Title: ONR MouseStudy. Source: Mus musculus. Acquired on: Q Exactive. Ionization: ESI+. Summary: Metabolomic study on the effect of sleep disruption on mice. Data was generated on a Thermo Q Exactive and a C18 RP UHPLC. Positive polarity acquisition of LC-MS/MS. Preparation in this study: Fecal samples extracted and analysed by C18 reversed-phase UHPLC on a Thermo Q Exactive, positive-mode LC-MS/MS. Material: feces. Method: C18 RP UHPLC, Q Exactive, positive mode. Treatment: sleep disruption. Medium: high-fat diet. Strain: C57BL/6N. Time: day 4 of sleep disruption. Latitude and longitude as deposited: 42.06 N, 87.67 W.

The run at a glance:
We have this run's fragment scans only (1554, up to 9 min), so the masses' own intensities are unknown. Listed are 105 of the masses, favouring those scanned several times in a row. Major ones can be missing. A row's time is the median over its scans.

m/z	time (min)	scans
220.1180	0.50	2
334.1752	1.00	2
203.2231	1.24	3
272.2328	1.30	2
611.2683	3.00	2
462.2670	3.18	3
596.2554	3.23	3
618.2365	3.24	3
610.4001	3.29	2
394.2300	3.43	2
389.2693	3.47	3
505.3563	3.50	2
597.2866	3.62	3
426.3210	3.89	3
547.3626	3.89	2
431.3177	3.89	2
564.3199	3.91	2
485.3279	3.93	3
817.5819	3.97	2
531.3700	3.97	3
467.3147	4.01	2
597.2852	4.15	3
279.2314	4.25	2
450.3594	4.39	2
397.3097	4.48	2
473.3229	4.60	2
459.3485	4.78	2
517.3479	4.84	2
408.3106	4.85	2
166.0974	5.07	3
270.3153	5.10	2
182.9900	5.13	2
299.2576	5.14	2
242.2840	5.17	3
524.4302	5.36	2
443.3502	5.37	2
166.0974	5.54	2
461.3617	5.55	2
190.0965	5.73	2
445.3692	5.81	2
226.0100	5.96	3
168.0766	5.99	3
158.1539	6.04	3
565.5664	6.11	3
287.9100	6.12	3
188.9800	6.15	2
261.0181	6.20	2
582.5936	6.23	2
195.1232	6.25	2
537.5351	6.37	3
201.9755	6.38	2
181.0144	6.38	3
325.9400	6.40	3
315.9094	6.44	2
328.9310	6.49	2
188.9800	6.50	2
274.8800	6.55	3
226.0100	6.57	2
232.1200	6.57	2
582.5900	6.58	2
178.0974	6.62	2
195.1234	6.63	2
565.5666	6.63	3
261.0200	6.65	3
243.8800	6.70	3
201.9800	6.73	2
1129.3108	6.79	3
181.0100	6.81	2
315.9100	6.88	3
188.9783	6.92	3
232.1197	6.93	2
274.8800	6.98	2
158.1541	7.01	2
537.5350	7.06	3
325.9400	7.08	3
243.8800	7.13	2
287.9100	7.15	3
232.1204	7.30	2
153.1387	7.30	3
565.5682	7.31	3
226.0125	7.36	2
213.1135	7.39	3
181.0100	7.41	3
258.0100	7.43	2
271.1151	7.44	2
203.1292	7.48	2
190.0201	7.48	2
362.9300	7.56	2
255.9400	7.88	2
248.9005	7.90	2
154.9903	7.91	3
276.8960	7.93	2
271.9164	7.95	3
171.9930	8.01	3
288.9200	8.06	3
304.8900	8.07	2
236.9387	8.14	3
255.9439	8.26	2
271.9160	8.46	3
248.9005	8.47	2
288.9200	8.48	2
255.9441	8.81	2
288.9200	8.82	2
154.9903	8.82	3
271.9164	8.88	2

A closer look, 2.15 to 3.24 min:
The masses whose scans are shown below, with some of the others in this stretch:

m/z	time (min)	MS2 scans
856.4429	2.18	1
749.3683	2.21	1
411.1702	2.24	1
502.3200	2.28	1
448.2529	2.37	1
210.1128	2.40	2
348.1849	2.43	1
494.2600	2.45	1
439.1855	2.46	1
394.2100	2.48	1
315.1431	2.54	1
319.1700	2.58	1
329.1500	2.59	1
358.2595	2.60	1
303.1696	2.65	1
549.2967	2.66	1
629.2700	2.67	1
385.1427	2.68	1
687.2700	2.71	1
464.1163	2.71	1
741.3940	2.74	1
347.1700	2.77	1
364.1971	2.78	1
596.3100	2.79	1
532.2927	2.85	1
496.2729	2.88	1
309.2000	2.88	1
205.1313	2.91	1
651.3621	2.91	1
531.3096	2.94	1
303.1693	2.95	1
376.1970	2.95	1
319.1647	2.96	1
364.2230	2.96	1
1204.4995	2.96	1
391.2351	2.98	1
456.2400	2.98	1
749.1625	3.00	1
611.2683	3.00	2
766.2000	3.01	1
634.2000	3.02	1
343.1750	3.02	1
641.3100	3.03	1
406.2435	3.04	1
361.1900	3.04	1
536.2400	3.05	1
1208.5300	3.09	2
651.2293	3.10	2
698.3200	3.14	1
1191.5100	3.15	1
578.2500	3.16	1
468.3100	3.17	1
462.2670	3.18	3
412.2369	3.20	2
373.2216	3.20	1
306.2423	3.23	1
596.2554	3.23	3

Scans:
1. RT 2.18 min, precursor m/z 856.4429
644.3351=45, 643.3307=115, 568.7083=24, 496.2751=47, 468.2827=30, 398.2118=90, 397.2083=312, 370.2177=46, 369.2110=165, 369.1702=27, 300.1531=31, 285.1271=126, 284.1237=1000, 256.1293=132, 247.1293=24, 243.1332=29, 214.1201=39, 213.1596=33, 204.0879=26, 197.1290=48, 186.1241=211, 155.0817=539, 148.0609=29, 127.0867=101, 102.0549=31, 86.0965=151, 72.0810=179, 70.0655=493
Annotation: Likely formula C37H61N9O14 ([M+H]+, ion C37H62N9O14+). Confidence 0.96. Class: Carboxylic acids and derivatives.
Fragment ions: 197.1290 = C10H17N2O2+ | 186.1241 = C8H16N3O2+ | 155.0817 = C7H11N2O2+ | 127.0867 = C6H11N2O+ | 86.0965 = C5H12N+ | 72.0810 = C4H10N+ | 70.0655 = C4H8N+

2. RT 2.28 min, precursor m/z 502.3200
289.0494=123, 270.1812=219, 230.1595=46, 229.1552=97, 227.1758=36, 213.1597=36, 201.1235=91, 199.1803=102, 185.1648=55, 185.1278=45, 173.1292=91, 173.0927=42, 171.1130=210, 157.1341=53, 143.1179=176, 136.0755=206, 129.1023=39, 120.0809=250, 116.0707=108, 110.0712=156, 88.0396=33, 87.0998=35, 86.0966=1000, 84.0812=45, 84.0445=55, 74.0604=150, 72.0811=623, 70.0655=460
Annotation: Likely formula C23H43N5O7 ([M+H]+, ion C23H44N5O7+). Confidence 0.96.
Fragment ions: 270.1812 = C13H24N3O3+ | 229.1552 = C11H21N2O3+ | 201.1235 = C9H17N2O3+ | 199.1803 = C11H23N2O+ | 185.1648 = C10H21N2O+ | 185.1278 = C9H17N2O2+ | 173.1292 = C8H17N2O2+ | 173.0927 = C7H13N2O3+ | 171.1130 = C8H15N2O2+ | 157.1341 = C8H17N2O+ | 143.1179 = C7H15N2O+ | 136.0755 = C8H10NO+ | 120.0809 = C8H10N+ | 116.0707 = C5H10NO2+ | 110.0712 = C5H8N3+ | 86.0966 = C5H12N+ | 84.0812 = C5H10N+ | 84.0445 = C4H6NO+ | 74.0604 = C3H8NO+ | 72.0811 = C4H10N+ | 70.0655 = C4H8N+

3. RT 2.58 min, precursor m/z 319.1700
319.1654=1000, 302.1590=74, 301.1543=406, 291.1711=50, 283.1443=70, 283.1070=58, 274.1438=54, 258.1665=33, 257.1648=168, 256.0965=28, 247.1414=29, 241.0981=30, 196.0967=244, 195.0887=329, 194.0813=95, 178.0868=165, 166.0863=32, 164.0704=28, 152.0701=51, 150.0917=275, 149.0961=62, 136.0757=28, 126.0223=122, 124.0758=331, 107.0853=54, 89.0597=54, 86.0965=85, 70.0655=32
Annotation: Low-mass fragments fit 107.0853 C8H11+, 89.0597 C4H9O2+, 86.0965 C5H12N+, 70.0655 C4H8N+. Often a marker: 86.0965 (leucine or isoleucine immonium); isomers are possible.

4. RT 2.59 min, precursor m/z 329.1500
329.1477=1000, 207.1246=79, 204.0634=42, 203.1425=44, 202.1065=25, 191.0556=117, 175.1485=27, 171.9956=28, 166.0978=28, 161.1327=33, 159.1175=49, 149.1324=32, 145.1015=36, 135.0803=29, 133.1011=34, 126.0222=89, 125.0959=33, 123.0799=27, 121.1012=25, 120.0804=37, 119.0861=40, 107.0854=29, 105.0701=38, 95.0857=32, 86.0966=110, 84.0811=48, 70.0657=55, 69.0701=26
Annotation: Low-mass fragments fit 161.1327 C12H17+, 159.1175 C12H15+, 149.1324 C11H17+, 145.1015 C11H13+, 133.1011 C10H13+, 121.1012 C9H13+, 120.0804 C8H10N+, 119.0861 C9H11+, 107.0854 C8H11+, 105.0701 C8H9+, 95.0857 C7H11+, 86.0966 C5H12N+, 84.0811 C5H10N+, 70.0657 C4H8N+, 69.0701 C5H9+. Often a marker: 120.0804 (phenylalanine immonium), 86.0966 (leucine or isoleucine immonium), 84.0811 (lysine or pipecolate immonium); isomers are possible.

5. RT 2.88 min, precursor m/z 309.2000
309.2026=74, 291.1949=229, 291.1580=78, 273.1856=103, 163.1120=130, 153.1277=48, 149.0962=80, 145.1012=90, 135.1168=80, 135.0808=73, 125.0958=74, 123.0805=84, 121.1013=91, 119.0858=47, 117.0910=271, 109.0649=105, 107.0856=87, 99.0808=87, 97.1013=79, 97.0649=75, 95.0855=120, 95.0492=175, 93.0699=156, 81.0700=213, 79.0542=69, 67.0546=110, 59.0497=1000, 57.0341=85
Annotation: Low-mass fragments fit 145.1012 C11H13+, 135.1168 C10H15+, 135.0808 C9H11O+, 121.1013 C9H13+, 107.0856 C8H11+, 99.0808 C6H11O+, 97.1013 C7H13+, 95.0855 C7H11+, 93.0699 C7H9+, 81.0700 C6H9+, 79.0542 C6H7+, 67.0546 C5H7+, 59.0497 C3H7O+, 57.0341 C3H5O+.

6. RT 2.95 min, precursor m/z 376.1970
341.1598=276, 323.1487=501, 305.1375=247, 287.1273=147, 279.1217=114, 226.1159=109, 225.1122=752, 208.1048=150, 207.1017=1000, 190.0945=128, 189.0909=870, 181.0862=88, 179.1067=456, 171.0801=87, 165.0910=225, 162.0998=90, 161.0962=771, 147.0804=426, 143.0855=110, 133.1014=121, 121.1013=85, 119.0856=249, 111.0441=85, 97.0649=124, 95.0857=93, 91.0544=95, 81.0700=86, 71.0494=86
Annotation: Best ion formula, uncertain: C17H30NO8+. Confidence 0.69.
Fragment ions: 341.1598 = C17H25O7+ (H2O + NH3 lost) | 323.1487 = C17H23O6+ (2 H2O + NH3 lost) | 305.1375 = C17H21O5+ | 287.1273 = C17H19O4+ | 279.1217 = C15H19O5+ | 225.1122 = C12H17O4+ | 189.0909 = C12H13O2+ | 181.0862 = C10H13O3+ | 179.1067 = C11H15O2+ | 171.0801 = C12H11O+ | 165.0910 = C10H13O2+ | 161.0962 = C11H13O+ | 147.0804 = C10H11O+ | 143.0855 = C11H11+ | 133.1014 = C10H13+ | 121.1013 = C9H13+ | 119.0856 = C9H11+ | 111.0441 = C6H7O2+ | 97.0649 = C6H9O+ | 95.0857 = C7H11+ | 91.0544 = C7H7+ | 81.0700 = C6H9+ | 71.0494 = C4H7O+

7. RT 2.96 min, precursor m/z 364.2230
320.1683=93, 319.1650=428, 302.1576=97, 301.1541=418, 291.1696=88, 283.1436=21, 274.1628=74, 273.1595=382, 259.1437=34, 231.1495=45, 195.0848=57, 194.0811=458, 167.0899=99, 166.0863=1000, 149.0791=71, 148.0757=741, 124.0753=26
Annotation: Precursor loses C2H7N to 319.1650, C3H9NO2 to 273.1595. Tentative formulas, best first: C19H30N3O4+ 0.38.

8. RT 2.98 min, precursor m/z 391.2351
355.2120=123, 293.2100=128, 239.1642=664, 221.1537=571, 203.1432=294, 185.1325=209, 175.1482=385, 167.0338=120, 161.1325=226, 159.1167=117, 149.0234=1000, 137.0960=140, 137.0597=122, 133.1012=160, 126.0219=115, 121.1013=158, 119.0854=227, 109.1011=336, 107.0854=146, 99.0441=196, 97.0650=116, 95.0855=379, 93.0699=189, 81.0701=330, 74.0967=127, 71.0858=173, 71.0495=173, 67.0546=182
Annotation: Likely formula C19H34O8 ([M+H]+, ion C19H35O8+). Confidence 0.78.
Fragment ions: 355.2120 = C19H31O6+ (2 H2O lost) | 293.2100 = C18H29O3+ | 239.1642 = C14H23O3+ | 203.1432 = C14H19O+ | 185.1325 = C14H17+ | 175.1482 = C13H19+ | 167.0338 = C8H7O4+ | 161.1325 = C12H17+ | 159.1167 = C12H15+ | 149.0234 = C8H5O3+ | 137.0960 = C9H13O+ | 137.0597 = C8H9O2+ | 133.1012 = C10H13+ | 121.1013 = C9H13+ | 119.0854 = C9H11+ | 109.1011 = C8H13+ | 107.0854 = C8H11+ | 99.0441 = C5H7O2+ | 97.0650 = C6H9O+ | 95.0855 = C7H11+ | 93.0699 = C7H9+ | 81.0701 = C6H9+ | 71.0858 = C5H11+ | 71.0495 = C4H7O+ | 67.0546 = C5H7+

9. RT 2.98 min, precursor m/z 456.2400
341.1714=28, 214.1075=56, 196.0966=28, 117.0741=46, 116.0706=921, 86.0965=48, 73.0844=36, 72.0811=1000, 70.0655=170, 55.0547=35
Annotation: Low-mass fragments fit 116.0706 C5H10NO2+, 72.0811 C4H10N+, 70.0655 C4H8N+. Often a marker: 70.0655 (proline immonium); isomers are possible. Tentative formulas, best first: C23H38NO6S+ 0.31.

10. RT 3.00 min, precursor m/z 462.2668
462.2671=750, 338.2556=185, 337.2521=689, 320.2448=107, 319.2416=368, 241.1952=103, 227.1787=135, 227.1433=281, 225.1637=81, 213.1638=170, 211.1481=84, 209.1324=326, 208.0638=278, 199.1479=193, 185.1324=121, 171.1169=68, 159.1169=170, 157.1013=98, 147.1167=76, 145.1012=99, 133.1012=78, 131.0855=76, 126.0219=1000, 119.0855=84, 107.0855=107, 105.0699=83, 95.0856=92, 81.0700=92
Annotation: Best ion formula, uncertain: C26H40NO4S+. Confidence 0.64.
Fragment ions: 462.2671 = precursor | 337.2521 = C24H33O+ | 319.2416 = C24H31+ | 241.1952 = C18H25+ | 227.1787 = C17H23+ | 227.1433 = C16H19O+ | 225.1637 = C17H21+ | 213.1638 = C16H21+ | 211.1481 = C16H19+ | 209.1324 = C16H17+ | 208.0638 = C7H14NO4S+ | 199.1479 = C15H19+ | 185.1324 = C14H17+ | 171.1169 = C13H15+ | 159.1169 = C12H15+ | 157.1013 = C12H13+ | 147.1167 = C11H15+ | 145.1012 = C11H13+ | 133.1012 = C10H13+ | 131.0855 = C10H11+ | 126.0219 = C2H8NO3S+ | 119.0855 = C9H11+ | 107.0855 = C8H11+ | 105.0699 = C8H9+ | 95.0856 = C7H11+ | 81.0700 = C6H9+

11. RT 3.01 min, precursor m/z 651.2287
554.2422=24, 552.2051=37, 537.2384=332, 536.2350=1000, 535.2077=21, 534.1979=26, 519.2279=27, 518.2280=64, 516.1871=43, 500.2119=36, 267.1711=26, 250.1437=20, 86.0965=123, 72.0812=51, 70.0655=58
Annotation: Low-mass fragments fit 86.0965 C5H12N+, 72.0812 C4H10N+, 70.0655 C4H8N+.

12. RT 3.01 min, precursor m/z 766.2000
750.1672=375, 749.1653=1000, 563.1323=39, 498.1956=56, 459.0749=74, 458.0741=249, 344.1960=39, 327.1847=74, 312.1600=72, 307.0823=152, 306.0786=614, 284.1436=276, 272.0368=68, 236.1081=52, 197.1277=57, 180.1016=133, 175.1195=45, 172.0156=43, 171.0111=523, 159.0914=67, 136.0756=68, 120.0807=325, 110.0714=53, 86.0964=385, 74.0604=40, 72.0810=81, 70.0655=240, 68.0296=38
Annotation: Low-mass fragments fit 159.0914 C10H11N2+, 120.0807 C8H10N+, 86.0964 C5H12N+, 72.0810 C4H10N+, 70.0655 C4H8N+. Often a marker: 120.0807 (phenylalanine immonium), 86.0964 (leucine or isoleucine immonium), 70.0655 (proline immonium); isomers are possible.

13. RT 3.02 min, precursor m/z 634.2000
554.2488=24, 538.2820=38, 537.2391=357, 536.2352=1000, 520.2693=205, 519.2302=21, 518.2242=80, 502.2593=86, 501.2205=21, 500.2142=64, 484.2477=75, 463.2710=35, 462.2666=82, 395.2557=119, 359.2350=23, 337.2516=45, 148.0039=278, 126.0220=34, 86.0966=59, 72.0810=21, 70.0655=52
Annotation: Low-mass fragments fit 86.0966 C5H12N+, 70.0655 C4H8N+.

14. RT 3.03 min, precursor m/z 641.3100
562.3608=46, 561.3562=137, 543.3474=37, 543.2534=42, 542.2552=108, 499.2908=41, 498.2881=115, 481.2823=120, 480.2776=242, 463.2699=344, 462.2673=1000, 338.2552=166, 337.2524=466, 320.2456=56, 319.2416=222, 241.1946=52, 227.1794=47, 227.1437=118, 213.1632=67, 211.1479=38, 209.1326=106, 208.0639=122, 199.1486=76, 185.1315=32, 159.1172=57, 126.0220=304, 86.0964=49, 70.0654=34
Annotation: Precursor loses SO3 to 561.3562. Low-mass fragments fit 159.1172 C12H15+.

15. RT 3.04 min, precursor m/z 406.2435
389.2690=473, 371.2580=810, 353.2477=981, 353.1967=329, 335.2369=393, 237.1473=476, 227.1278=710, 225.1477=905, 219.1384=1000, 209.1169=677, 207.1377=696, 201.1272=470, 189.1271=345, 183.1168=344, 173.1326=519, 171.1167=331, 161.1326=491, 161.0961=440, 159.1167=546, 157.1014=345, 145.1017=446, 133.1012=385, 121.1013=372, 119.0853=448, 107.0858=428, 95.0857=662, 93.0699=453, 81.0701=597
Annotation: Low-mass fragments fit 173.1326 C13H17+, 171.1167 C13H15+, 161.1326 C12H17+, 159.1167 C12H15+, 157.1014 C12H13+, 145.1017 C11H13+, 133.1012 C10H13+, 121.1013 C9H13+, 119.0853 C9H11+, 107.0858 C8H11+, 95.0857 C7H11+, 93.0699 C7H9+, 81.0701 C6H9+.

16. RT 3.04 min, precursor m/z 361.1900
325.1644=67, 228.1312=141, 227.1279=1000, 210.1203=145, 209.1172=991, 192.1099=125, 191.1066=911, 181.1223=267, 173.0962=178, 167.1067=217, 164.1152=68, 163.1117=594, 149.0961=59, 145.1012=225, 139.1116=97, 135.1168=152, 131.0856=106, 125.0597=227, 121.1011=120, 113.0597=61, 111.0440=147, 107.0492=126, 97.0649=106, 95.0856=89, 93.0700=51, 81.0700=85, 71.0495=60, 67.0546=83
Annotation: Low-mass fragments fit 145.1012 C11H13+, 135.1168 C10H15+, 131.0856 C10H11+, 121.1011 C9H13+, 95.0856 C7H11+, 93.0700 C7H9+, 81.0700 C6H9+, 67.0546 C5H7+.

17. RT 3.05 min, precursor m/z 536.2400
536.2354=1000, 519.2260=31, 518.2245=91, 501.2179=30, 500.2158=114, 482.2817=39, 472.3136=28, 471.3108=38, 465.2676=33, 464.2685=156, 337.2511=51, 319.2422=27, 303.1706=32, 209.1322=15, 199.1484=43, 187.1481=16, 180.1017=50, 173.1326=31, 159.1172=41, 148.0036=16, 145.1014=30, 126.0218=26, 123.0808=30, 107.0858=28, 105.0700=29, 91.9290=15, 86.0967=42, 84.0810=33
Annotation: Low-mass fragments fit 173.1326 C13H17+, 159.1172 C12H15+, 145.1014 C11H13+, 123.0808 C8H11O+, 107.0858 C8H11+, 105.0700 C8H9+, 86.0967 C5H12N+, 84.0810 C5H10N+. Often a marker: 86.0967 (leucine or isoleucine immonium), 84.0810 (lysine or pipecolate immonium); isomers are possible.

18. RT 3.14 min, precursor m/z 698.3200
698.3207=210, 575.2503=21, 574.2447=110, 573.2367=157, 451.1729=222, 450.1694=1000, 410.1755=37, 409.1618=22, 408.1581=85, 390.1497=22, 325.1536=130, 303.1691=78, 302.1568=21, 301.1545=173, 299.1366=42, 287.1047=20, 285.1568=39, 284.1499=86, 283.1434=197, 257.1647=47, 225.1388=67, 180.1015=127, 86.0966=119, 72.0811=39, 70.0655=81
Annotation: Likely formula C35H47N5O8S ([M+H]+, ion C35H48N5O8S+). Confidence 0.84.
Fragment ions: 698.3207 = precursor | 573.2367 = C28H37N4O7S+ | 450.1694 = C21H28N3O6S+ | 257.1647 = C16H21N2O+ | 180.1015 = C10H14NO2+ | 86.0966 = C5H12N+ | 70.0655 = C4H8N+

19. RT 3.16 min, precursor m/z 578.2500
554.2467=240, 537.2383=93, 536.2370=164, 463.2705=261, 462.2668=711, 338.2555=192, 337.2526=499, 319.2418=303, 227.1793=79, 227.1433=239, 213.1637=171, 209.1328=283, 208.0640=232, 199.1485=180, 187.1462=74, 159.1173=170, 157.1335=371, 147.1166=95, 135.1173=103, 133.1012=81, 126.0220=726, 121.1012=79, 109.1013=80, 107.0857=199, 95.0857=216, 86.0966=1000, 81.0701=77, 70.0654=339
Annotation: Tentatively 3-Sulfocholyltaurine, CC(CCC(=O)NCCS(=O)(=O)O)C1CCC2C3C(O)CC4CC(OS(=O)(=O)O)CCC4(C)C3CC(O)C12C or a related isomer (C26H45NO10S2, [M+H-H2O]+). Confidence 0.52. Class: Steroids and steroid derivatives.
Chance of each structure: 3-Sulfocholyltaurine, CC(CCC(=O)NCCS(=O)(=O)O)C1CCC2C3C(O)CC4CC(OS(=O)(=O)O)CCC4(C)C3CC(O)C12C as [M+H-H2O]+, p=20% | CC(CCC(=O)NCCS(=O)(=O)O)C1CCC2C3C(OS(=O)(=O)O)CC4CC(O)CCC4(C)C3CC(O)C12C as [M+H-H2O]+, p=7% | CC(CCC(=O)NCCS(=O)(=O)O)C1CCC2C3C(O)C=C4CC(OS(=O)(=O)O)CCC4(C)C3CCC12C as [M+H]+, p=6% | none of these, p=67%
Fragment ions: 536.2370 = C24H42NO8S2+ (C2H2O lost) | 462.2668 = C22H40NO9+ | 337.2526 = C24H33O+ | 319.2418 = C24H31+ | 227.1793 = C17H23+ | 227.1433 = C16H19O+ | 213.1637 = C16H21+ | 209.1328 = C16H17+ | 208.0640 = C7H14NO4S+ | 199.1485 = C15H19+ | 159.1173 = C12H15+ | 147.1166 = C11H15+ | 135.1173 = C10H15+ | 133.1012 = C10H13+ | 126.0220 = C2H8NO3S+ | 121.1012 = C9H13+ | 109.1013 = C8H13+ | 107.0857 = C8H11+ | 95.0857 = C7H11+ | 86.0966 = C5H12N+ | 81.0701 = C6H9+ | 70.0654 = C4H8N+

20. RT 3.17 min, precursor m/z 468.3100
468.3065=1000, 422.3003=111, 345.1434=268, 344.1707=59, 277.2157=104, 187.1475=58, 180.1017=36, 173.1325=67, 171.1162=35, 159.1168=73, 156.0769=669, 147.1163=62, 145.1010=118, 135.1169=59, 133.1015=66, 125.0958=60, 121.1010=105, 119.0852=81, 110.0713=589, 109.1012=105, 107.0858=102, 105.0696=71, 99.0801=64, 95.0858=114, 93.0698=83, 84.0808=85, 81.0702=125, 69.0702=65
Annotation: Best ion formula, uncertain: C24H42N3O6+. This scan alone may not settle the call. Confidence 0.73.
Fragment ions: 468.3065 = precursor | 422.3003 = C23H40N3O4+ (CH2O2 lost) | 277.2157 = C18H29O2+ | 187.1475 = C14H19+ | 180.1017 = C10H14NO2+ | 173.1325 = C13H17+ | 171.1162 = C13H15+ | 159.1168 = C12H15+ | 156.0769 = C6H10N3O2+ | 147.1163 = C11H15+ | 145.1010 = C11H13+ | 135.1169 = C10H15+ | 133.1015 = C10H13+ | 125.0958 = C8H13O+ | 121.1010 = C9H13+ | 119.0852 = C9H11+ | 110.0713 = C5H8N3+ | 109.1012 = C8H13+ | 107.0858 = C8H11+ | 105.0696 = C8H9+ | 99.0801 = C6H11O+ | 95.0858 = C7H11+ | 93.0698 = C7H9+ | 84.0808 = C5H10N+ | 81.0702 = C6H9+ | 69.0702 = C5H9+

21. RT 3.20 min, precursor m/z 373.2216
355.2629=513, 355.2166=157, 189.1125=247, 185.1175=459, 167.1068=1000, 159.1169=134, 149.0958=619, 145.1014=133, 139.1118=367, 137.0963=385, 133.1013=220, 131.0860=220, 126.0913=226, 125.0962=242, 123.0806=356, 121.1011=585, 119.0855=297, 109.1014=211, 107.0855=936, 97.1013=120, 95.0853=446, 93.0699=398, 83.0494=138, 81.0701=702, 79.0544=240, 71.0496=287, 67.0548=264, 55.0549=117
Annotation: Likely formula C19H32O7 ([M+H]+, ion C19H33O7+). Confidence 0.88.
Fragment ions: 189.1125 = C9H17O4+ | 185.1175 = C10H17O3+ | 167.1068 = C10H15O2+ | 159.1169 = C12H15+ | 149.0958 = C10H13O+ | 145.1014 = C11H13+ | 139.1118 = C9H15O+ | 137.0963 = C9H13O+ | 133.1013 = C10H13+ | 131.0860 = C10H11+ | 125.0962 = C8H13O+ | 123.0806 = C8H11O+ | 121.1011 = C9H13+ | 119.0855 = C9H11+ | 109.1014 = C8H13+ | 107.0855 = C8H11+ | 97.1013 = C7H13+ | 95.0853 = C7H11+ | 93.0699 = C7H9+ | 83.0494 = C5H7O+ | 81.0701 = C6H9+ | 79.0544 = C6H7+ | 71.0496 = C4H7O+ | 67.0548 = C5H7+ | 55.0549 = C4H7+

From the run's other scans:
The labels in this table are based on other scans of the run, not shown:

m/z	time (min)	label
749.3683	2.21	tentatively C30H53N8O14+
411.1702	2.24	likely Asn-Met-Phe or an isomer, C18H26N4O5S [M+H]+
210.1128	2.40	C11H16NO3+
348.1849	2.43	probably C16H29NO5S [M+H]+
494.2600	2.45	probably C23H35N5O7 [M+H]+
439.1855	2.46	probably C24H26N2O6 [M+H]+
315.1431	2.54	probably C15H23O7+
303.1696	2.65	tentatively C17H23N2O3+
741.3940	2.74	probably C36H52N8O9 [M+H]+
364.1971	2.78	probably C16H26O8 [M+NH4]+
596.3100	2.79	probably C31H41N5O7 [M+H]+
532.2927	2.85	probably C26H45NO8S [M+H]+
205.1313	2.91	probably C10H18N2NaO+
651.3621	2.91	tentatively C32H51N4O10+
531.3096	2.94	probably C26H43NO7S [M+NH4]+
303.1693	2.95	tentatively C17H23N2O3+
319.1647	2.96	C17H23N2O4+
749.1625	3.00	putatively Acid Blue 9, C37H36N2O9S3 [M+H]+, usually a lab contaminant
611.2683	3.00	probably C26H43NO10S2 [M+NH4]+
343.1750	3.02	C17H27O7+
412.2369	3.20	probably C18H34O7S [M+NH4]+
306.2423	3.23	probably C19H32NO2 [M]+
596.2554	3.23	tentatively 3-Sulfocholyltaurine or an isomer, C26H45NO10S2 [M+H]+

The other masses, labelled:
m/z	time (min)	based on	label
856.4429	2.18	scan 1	probably C37H61N9O14 [M+H]+
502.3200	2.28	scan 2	probably C23H43N5O7 [M+H]+
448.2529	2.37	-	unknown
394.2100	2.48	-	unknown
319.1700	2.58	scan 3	unknown
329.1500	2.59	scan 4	unknown
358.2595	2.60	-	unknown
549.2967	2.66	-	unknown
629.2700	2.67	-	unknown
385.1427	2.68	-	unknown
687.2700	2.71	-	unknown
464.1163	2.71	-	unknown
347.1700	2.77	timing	probably [M+H]+ of the molecule that gives 364.1971 (C16H26O8)
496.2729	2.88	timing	probably [M+H-H2O]+ of the molecule that gives 531.3096 (C26H43NO7S)
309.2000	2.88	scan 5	unknown
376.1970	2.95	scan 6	tentatively C17H30NO8+
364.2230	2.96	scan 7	unknown
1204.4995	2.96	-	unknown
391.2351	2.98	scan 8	probably C19H34O8 [M+H]+
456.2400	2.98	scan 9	unknown
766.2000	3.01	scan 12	unknown
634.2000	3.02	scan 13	unknown
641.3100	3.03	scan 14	unknown
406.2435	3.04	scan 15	unknown
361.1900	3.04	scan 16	unknown
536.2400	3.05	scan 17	unknown
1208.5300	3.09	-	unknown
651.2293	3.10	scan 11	unknown
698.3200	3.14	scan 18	probably C35H47N5O8S [M+H]+
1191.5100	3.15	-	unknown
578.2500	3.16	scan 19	tentatively 3-Sulfocholyltaurine or an isomer, C26H45NO10S2 [M+H-H2O]+
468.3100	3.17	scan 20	tentatively C24H42N3O6+
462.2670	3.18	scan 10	tentatively C26H40NO4S+
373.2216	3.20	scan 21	probably C19H32O7 [M+H]+

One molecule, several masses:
- At 2.78 min, 2 masses probably come from one molecule, C16H26O8: 364.1971 [M+NH4]+ and 347.1700 [M+H]+.
- At 2.94 min, 2 masses probably come from one molecule, C26H43NO7S: 531.3096 [M+NH4]+ and 496.2729 [M+H-H2O]+.